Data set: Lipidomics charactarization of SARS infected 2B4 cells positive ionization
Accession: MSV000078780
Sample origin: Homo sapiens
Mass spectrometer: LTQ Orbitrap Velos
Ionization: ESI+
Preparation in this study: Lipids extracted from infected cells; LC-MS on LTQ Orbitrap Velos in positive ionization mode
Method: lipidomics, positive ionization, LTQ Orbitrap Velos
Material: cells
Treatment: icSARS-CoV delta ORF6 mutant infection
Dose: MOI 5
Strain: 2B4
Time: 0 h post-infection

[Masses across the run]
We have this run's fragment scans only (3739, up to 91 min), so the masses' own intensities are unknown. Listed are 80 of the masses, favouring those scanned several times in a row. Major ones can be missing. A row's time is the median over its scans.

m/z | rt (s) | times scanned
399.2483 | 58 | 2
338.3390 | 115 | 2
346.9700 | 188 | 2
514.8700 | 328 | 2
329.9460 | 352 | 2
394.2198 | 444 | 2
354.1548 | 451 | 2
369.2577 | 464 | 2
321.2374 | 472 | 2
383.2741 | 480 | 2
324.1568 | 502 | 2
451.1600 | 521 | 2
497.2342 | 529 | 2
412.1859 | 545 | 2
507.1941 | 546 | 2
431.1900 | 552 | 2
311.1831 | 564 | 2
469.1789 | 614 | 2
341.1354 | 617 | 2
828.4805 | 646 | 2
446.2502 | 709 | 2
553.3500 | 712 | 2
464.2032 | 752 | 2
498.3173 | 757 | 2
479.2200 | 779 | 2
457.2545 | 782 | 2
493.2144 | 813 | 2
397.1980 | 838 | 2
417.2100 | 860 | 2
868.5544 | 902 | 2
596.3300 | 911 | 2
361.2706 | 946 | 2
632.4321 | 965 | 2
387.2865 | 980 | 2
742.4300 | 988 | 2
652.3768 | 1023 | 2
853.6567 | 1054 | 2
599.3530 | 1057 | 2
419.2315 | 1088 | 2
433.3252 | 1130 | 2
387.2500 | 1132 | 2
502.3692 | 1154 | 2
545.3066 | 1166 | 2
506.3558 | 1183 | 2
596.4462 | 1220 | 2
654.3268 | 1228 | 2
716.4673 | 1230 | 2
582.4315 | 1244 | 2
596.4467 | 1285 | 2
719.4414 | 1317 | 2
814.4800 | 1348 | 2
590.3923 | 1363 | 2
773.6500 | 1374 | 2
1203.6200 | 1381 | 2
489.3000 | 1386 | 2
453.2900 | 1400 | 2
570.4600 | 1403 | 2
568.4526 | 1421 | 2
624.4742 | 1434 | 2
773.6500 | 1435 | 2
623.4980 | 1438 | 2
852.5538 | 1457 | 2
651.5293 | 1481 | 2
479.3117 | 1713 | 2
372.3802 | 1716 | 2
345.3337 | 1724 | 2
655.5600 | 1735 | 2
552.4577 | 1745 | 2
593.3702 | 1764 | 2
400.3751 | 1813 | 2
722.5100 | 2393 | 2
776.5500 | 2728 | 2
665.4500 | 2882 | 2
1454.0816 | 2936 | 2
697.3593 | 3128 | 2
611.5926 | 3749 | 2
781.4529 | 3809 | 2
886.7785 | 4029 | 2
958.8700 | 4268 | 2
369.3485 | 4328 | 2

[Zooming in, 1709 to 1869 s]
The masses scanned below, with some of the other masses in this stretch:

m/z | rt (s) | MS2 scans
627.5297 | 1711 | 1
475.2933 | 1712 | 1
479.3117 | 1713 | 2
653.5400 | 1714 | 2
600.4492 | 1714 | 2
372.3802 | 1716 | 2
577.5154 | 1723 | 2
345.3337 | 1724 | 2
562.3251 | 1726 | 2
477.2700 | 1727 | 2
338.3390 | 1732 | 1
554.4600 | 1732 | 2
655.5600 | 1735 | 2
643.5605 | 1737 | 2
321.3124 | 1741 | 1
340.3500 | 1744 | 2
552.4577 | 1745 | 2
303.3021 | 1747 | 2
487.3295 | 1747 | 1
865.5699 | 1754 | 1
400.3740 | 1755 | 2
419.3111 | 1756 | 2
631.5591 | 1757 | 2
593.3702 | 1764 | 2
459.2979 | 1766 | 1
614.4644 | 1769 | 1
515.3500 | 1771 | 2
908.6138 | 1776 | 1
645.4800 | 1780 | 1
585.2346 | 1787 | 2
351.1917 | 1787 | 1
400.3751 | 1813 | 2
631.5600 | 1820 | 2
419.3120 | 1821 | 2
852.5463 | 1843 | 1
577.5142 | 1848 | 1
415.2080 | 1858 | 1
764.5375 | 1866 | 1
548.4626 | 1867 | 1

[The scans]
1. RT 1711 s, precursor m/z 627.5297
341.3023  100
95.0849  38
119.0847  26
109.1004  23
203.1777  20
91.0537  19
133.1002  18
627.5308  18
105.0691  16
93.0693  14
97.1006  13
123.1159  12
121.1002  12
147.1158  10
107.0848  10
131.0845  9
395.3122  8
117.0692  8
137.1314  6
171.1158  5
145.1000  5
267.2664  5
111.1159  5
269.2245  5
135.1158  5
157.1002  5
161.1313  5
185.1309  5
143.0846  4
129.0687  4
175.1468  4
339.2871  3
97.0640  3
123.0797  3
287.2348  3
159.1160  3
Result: Likely formula C41H72O5 ([M+H-H2O]+, ion C41H71O4+). Likely class: Glycerolipids.
Peaks: 627.5308 C41H71O4+ precursor; 395.3122 C24H43O4+; 341.3023 C21H41O3+; 269.2245 C20H29+; 267.2664 C18H35O+; 203.1777 C15H23+; 185.1309 C14H17+; 171.1158 C13H15+; 161.1313 C12H17+; 157.1002 C12H13+; 147.1158 C11H15+; 145.1000 C11H13+; 137.1314 C10H17+; 135.1158 C10H15+; 133.1002 C10H13+; 131.0845 C10H11+; 123.1159 C9H15+; 121.1002 C9H13+; 119.0847 C9H11+; 117.0692 C9H9+; 111.1159 C8H15+; 109.1004 C8H13+; 107.0848 C8H11+; 105.0691 C8H9+; 97.1006 C7H13+; 95.0849 C7H11+; 93.0693 C7H9+; 91.0537 C7H7+

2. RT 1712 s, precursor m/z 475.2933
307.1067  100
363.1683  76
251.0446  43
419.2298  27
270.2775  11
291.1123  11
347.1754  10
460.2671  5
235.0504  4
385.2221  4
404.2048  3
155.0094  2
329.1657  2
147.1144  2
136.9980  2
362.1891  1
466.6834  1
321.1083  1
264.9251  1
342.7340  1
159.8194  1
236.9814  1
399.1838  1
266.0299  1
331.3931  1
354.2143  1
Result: Likely formula C28H43O4P ([M+H]+, ion C28H44O4P+). Likely class: Organic phosphoric acids and derivatives.
Peaks: 419.2298 C24H36O4P+ (loss of C4H8); 363.1683 C20H28O4P+ (loss of C8H16); 347.1754 C20H28O3P+ (loss of C8H16O); 307.1067 C16H20O4P+ (loss of C12H24); 291.1123 C16H20O3P+ (loss of C12H24O); 251.0446 C12H12O4P+; 235.0504 C12H12O3P+
Candidates for C28H43O4P [M+H]+, with the chance of each: bis(2,4-ditert-butylphenyl) hydrogen phosphate, CC(C)(C)c1ccc(OP(=O)(O)Oc2ccc(C(C)(C)C)cc2C(C)(C)C)c(C(C)(C)C)c1 35%; something else 65%

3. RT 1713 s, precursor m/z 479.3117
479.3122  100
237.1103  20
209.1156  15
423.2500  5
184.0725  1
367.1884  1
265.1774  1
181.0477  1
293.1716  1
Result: Formula only (level 4): ion C31H43O4+; adduct uncertain.
Peaks: 479.3122 C31H43O4+ precursor; 423.2500 C27H35O4+ (loss of C4H8); 237.1103 C13H17O4+; 209.1156 C12H17O3+

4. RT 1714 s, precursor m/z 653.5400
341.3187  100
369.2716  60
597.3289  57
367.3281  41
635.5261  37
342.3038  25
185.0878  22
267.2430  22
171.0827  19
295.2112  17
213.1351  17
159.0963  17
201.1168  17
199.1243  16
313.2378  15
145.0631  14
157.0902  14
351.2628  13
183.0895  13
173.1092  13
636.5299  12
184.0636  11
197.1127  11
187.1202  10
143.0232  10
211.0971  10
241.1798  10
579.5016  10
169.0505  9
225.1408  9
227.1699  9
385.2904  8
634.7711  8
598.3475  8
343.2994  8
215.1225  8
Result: Ion formula probably C38H73N2O6+.
Peaks: 385.2904 C22H41O5+; 369.2716 C20H37N2O4+; 367.3281 C22H43N2O2+; 351.2628 C20H35N2O3+; 341.3187 C25H41+; 313.2378 C21H31NO+•; 295.2112 C17H29NO3+•; 197.1127 C6H17N2O5+; 183.0895 C12H11N2+; 145.0631 C10H9O+

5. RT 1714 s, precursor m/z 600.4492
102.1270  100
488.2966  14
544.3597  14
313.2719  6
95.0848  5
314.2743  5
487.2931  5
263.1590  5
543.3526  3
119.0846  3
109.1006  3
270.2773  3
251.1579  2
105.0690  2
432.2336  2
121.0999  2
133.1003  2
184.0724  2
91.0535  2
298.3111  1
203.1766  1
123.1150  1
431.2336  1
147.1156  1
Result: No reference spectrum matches. Formula: undetermined. Small ions: 102.1270 C6H16N+, 95.0848 C7H11+.

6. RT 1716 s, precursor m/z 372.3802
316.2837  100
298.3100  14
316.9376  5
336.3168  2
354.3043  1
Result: Ion formula probably C23H50NO2+. Much of the strong signal is not assigned to this ion.

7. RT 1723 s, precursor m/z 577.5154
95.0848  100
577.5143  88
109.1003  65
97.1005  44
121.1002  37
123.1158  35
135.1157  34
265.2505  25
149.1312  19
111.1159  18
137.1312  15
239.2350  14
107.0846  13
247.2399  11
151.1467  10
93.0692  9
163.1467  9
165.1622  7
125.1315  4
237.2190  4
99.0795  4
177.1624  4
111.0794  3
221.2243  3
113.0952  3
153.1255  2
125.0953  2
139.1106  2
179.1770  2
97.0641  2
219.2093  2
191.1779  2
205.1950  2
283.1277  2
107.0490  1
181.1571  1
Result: Ion formula C37H69O4+; adduct and structure open. Likely class: Glycerolipids.
Peaks: 577.5143 C37H69O4+ precursor; 265.2505 C18H33O+; 247.2399 C18H31+; 239.2350 C16H31O+; 165.1622 C12H21+; 163.1467 C12H19+; 151.1467 C11H19+; 149.1312 C11H17+; 137.1312 C10H17+; 135.1157 C10H15+; 125.1315 C9H17+; 123.1158 C9H15+; 121.1002 C9H13+; 111.1159 C8H15+; 109.1003 C8H13+; 107.0846 C8H11+; 97.1005 C7H13+; 95.0848 C7H11+; 93.0692 C7H9+

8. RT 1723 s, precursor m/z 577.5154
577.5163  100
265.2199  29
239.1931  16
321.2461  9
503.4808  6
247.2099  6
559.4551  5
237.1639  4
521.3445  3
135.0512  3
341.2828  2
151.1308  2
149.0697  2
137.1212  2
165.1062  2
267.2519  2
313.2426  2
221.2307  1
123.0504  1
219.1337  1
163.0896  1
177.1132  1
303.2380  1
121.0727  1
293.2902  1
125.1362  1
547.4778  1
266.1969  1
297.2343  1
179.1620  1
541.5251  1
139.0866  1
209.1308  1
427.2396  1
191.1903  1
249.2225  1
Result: Ion formula C37H69O4+; adduct and structure open. This scan alone may not settle the call.

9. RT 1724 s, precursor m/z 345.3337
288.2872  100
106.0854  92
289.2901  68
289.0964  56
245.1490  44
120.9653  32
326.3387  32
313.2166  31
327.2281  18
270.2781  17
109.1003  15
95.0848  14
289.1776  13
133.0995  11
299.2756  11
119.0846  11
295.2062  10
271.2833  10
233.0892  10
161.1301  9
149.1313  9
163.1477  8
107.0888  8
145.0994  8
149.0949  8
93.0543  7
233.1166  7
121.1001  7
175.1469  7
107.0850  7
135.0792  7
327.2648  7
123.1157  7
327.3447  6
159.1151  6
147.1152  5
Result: Ion formula probably C21H45O3+.

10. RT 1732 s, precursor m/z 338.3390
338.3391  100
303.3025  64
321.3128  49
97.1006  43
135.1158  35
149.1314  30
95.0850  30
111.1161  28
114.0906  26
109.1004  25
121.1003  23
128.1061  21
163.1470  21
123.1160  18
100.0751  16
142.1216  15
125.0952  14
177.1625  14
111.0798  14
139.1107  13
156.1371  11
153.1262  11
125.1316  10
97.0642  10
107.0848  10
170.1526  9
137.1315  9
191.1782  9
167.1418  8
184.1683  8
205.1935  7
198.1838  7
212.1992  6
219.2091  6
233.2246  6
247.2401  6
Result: Likely formula C22H43NO ([M+H]+, ion C22H44NO+). Likely class: Fatty Acyls.
Peaks: 338.3391 C22H44NO+ precursor; 321.3128 C22H41O+ (loss of NH3); 303.3025 C22H39+ (loss of H2O + NH3); 212.1992 C13H26NO+ (loss of C9H18); 198.1838 C12H24NO+ (loss of C10H20); 184.1683 C11H22NO+ (loss of C11H22); 177.1625 C13H21+; 170.1526 C10H20NO+ (loss of C12H24); 167.1418 C11H19O+ (loss of C11H25N); 163.1470 C12H19+; 156.1371 C9H18NO+ (loss of C13H26); 153.1262 C10H17O+ (loss of C12H27N); 149.1314 C11H17+; 142.1216 C8H16NO+ (loss of C14H28); 139.1107 C9H15O+ (loss of C13H29N); 137.1315 C10H17+; 135.1158 C10H15+; 128.1061 C7H14NO+; 125.1316 C9H17+; 125.0952 C8H13O+; 123.1160 C9H15+; 121.1003 C9H13+; 114.0906 C6H12NO+; 111.1161 C8H15+; 111.0798 C7H11O+; 109.1004 C8H13+; 107.0848 C8H11+; 100.0751 C5H10NO+; 97.1006 C7H13+; 97.0642 C6H9O+; 95.0850 C7H11+

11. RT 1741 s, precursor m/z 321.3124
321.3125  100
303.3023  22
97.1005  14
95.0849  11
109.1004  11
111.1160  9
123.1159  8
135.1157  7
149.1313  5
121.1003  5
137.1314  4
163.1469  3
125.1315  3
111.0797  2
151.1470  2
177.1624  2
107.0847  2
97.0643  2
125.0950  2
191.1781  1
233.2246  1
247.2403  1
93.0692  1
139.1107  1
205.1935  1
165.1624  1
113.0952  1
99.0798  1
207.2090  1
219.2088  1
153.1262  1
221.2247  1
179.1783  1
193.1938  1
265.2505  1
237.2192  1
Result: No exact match. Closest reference: Lactobacillic acid, CCCCCCC1CC1CCCCCCCCCC(=O)O ([M+H-H2O]+ 279.2682), shifted by +42.0470 (+C3H6). That gives C22H41O+.
Peaks: 321.3125 C22H41O+ precursor; 303.3023 C22H39+ (loss of H2O); 247.2403 C18H31+ (loss of C4H10O); 237.2192 C16H29O+ (loss of C6H12); 233.2246 C17H29+ (loss of C5H12O); 221.2247 C16H29+ (loss of C6H12O); 219.2088 C16H27+ (loss of C6H14O); 207.2090 C15H27+ (loss of C7H14O); 205.1935 C15H25+ (loss of C7H16O); 193.1938 C14H25+ (loss of C8H16O); 191.1781 C14H23+ (loss of C8H18O); 179.1783 C13H23+ (loss of C9H18O); 177.1624 C13H21+ (loss of C9H20O); 165.1624 C12H21+ (loss of C10H20O); 163.1469 C12H19+ (loss of C10H22O); 153.1262 C10H17O+ (loss of C12H24); 151.1470 C11H19+ (loss of C11H22O); 149.1313 C11H17+ (loss of C11H24O); 139.1107 C9H15O+ (loss of C13H26); 137.1314 C10H17+ (loss of C12H24O); 135.1157 C10H15+ (loss of C12H26O); 125.1315 C9H17+ (loss of C13H24O); 125.0950 C8H13O+ (loss of C14H28); 123.1159 C9H15+ (loss of C13H26O); 121.1003 C9H13+; 113.0952 C7H13O+; 111.1160 C8H15+; 111.0797 C7H11O+; 109.1004 C8H13+; 107.0847 C8H11+; 99.0798 C6H11O+; 97.1005 C7H13+; 97.0643 C6H9O+; 95.0849 C7H11+; 93.0692 C7H9+

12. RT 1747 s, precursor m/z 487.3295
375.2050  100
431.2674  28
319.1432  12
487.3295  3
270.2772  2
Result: Likely formula C30H47O3P ([M+H]+, ion C30H48O3P+). Likely class: Benzene and substituted derivatives.
Peaks: 487.3295 C30H48O3P+ precursor; 431.2674 C26H40O3P+ (loss of C4H8); 375.2050 C22H32O3P+ (loss of C8H16); 319.1432 C18H24O3P+ (loss of C12H24)
Candidates for C30H47O3P [M+H]+, with the chance of each: CCP(=O)(Oc1ccc(C(C)(C)C)cc1C(C)(C)C)Oc1ccc(C(C)(C)C)cc1C(C)(C)C (in silico) 8%; bis(2,4-ditert-butyl-6-methylphenyl) hydrogen phosphite, Cc1cc(C(C)(C)C)cc(C(C)(C)C)c1OP(O)Oc1c(C)cc(C(C)(C)C)cc1C(C)(C)C 6%; bis(2,4-ditert-butylphenyl) ethyl phosphite, CCOP(Oc1ccc(C(C)(C)C)cc1C(C)(C)C)Oc1ccc(C(C)(C)C)cc1C(C)(C)C 4%; bis(2,6-ditert-butyl-4-methylphenyl) hydrogen phosphite, Cc1cc(C(C)(C)C)c(OP(O)Oc2c(C(C)(C)C)cc(C)cc2C(C)(C)C)c(C(C)(C)C)c1 4%; something else 78%

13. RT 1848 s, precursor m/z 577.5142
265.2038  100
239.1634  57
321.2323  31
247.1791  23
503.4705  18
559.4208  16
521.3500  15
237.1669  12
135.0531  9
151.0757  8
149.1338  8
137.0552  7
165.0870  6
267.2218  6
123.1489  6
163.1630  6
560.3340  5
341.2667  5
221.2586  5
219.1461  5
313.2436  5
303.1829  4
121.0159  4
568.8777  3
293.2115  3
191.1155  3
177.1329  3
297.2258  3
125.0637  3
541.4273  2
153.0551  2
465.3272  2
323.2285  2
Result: Ion formula C37H69O4+; adduct and structure open. This scan alone may not settle the call.

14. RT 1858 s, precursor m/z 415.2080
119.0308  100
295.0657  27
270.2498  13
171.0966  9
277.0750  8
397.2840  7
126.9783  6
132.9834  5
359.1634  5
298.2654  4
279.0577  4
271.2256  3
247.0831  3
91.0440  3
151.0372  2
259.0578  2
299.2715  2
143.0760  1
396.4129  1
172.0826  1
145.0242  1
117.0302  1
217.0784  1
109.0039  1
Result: Ion formula probably C24H31O6+. This scan alone may not settle the call. Much of the strong signal is not assigned to this ion.

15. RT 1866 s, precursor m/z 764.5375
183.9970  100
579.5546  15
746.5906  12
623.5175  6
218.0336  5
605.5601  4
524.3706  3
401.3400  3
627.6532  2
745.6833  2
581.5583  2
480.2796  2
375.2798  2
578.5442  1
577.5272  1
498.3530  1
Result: Ion formula probably C40H79NO10P+. Much of the strong signal is not assigned to this ion.

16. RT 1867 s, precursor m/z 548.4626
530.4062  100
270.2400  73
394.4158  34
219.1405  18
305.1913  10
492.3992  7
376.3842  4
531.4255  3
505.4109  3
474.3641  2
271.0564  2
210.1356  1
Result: Ion formula probably C34H62NO4+. This scan alone may not settle the call.

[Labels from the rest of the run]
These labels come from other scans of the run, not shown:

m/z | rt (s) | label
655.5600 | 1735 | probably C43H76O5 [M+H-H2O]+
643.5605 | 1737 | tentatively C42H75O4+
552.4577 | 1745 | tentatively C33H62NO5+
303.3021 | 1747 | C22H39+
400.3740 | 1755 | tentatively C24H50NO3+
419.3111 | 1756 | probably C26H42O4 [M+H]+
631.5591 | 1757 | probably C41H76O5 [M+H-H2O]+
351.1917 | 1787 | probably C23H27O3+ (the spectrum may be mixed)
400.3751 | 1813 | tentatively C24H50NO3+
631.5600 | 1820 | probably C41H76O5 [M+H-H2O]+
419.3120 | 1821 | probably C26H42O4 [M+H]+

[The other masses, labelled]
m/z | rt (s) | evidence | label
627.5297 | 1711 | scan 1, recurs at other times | probably C41H72O5 [M+H-H2O]+ (perhaps background, or a peak's tail)
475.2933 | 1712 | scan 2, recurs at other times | probably C28H43O4P [M+H]+ (perhaps background, or a peak's tail)
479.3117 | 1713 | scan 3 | C31H43O4+
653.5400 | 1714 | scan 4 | tentatively C38H73N2O6+
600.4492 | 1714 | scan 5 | not assigned
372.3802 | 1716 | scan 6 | tentatively C23H50NO2+ (the spectrum may be mixed)
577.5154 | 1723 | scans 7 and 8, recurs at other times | C37H69O4+ (perhaps background, or a peak's tail)
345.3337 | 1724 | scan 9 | tentatively C21H45O3+
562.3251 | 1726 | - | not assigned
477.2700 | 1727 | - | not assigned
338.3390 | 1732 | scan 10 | probably C22H43NO [M+H]+
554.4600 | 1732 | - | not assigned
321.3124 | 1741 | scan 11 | C22H41O+
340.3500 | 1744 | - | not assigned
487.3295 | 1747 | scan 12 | probably C30H47O3P [M+H]+
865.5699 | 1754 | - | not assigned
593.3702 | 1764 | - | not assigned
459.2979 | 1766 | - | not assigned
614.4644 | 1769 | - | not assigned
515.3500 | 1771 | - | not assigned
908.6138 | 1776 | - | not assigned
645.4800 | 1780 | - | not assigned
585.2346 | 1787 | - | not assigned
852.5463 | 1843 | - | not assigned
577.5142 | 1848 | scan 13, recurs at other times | probably C37H69O4+ (perhaps background, or a peak's tail)
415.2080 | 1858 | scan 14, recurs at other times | tentatively C24H31O6+ (the spectrum may be mixed) (perhaps background, or a peak's tail)
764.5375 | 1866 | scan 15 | tentatively C40H79NO10P+ (the spectrum may be mixed)
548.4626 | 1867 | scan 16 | tentatively C34H62NO4+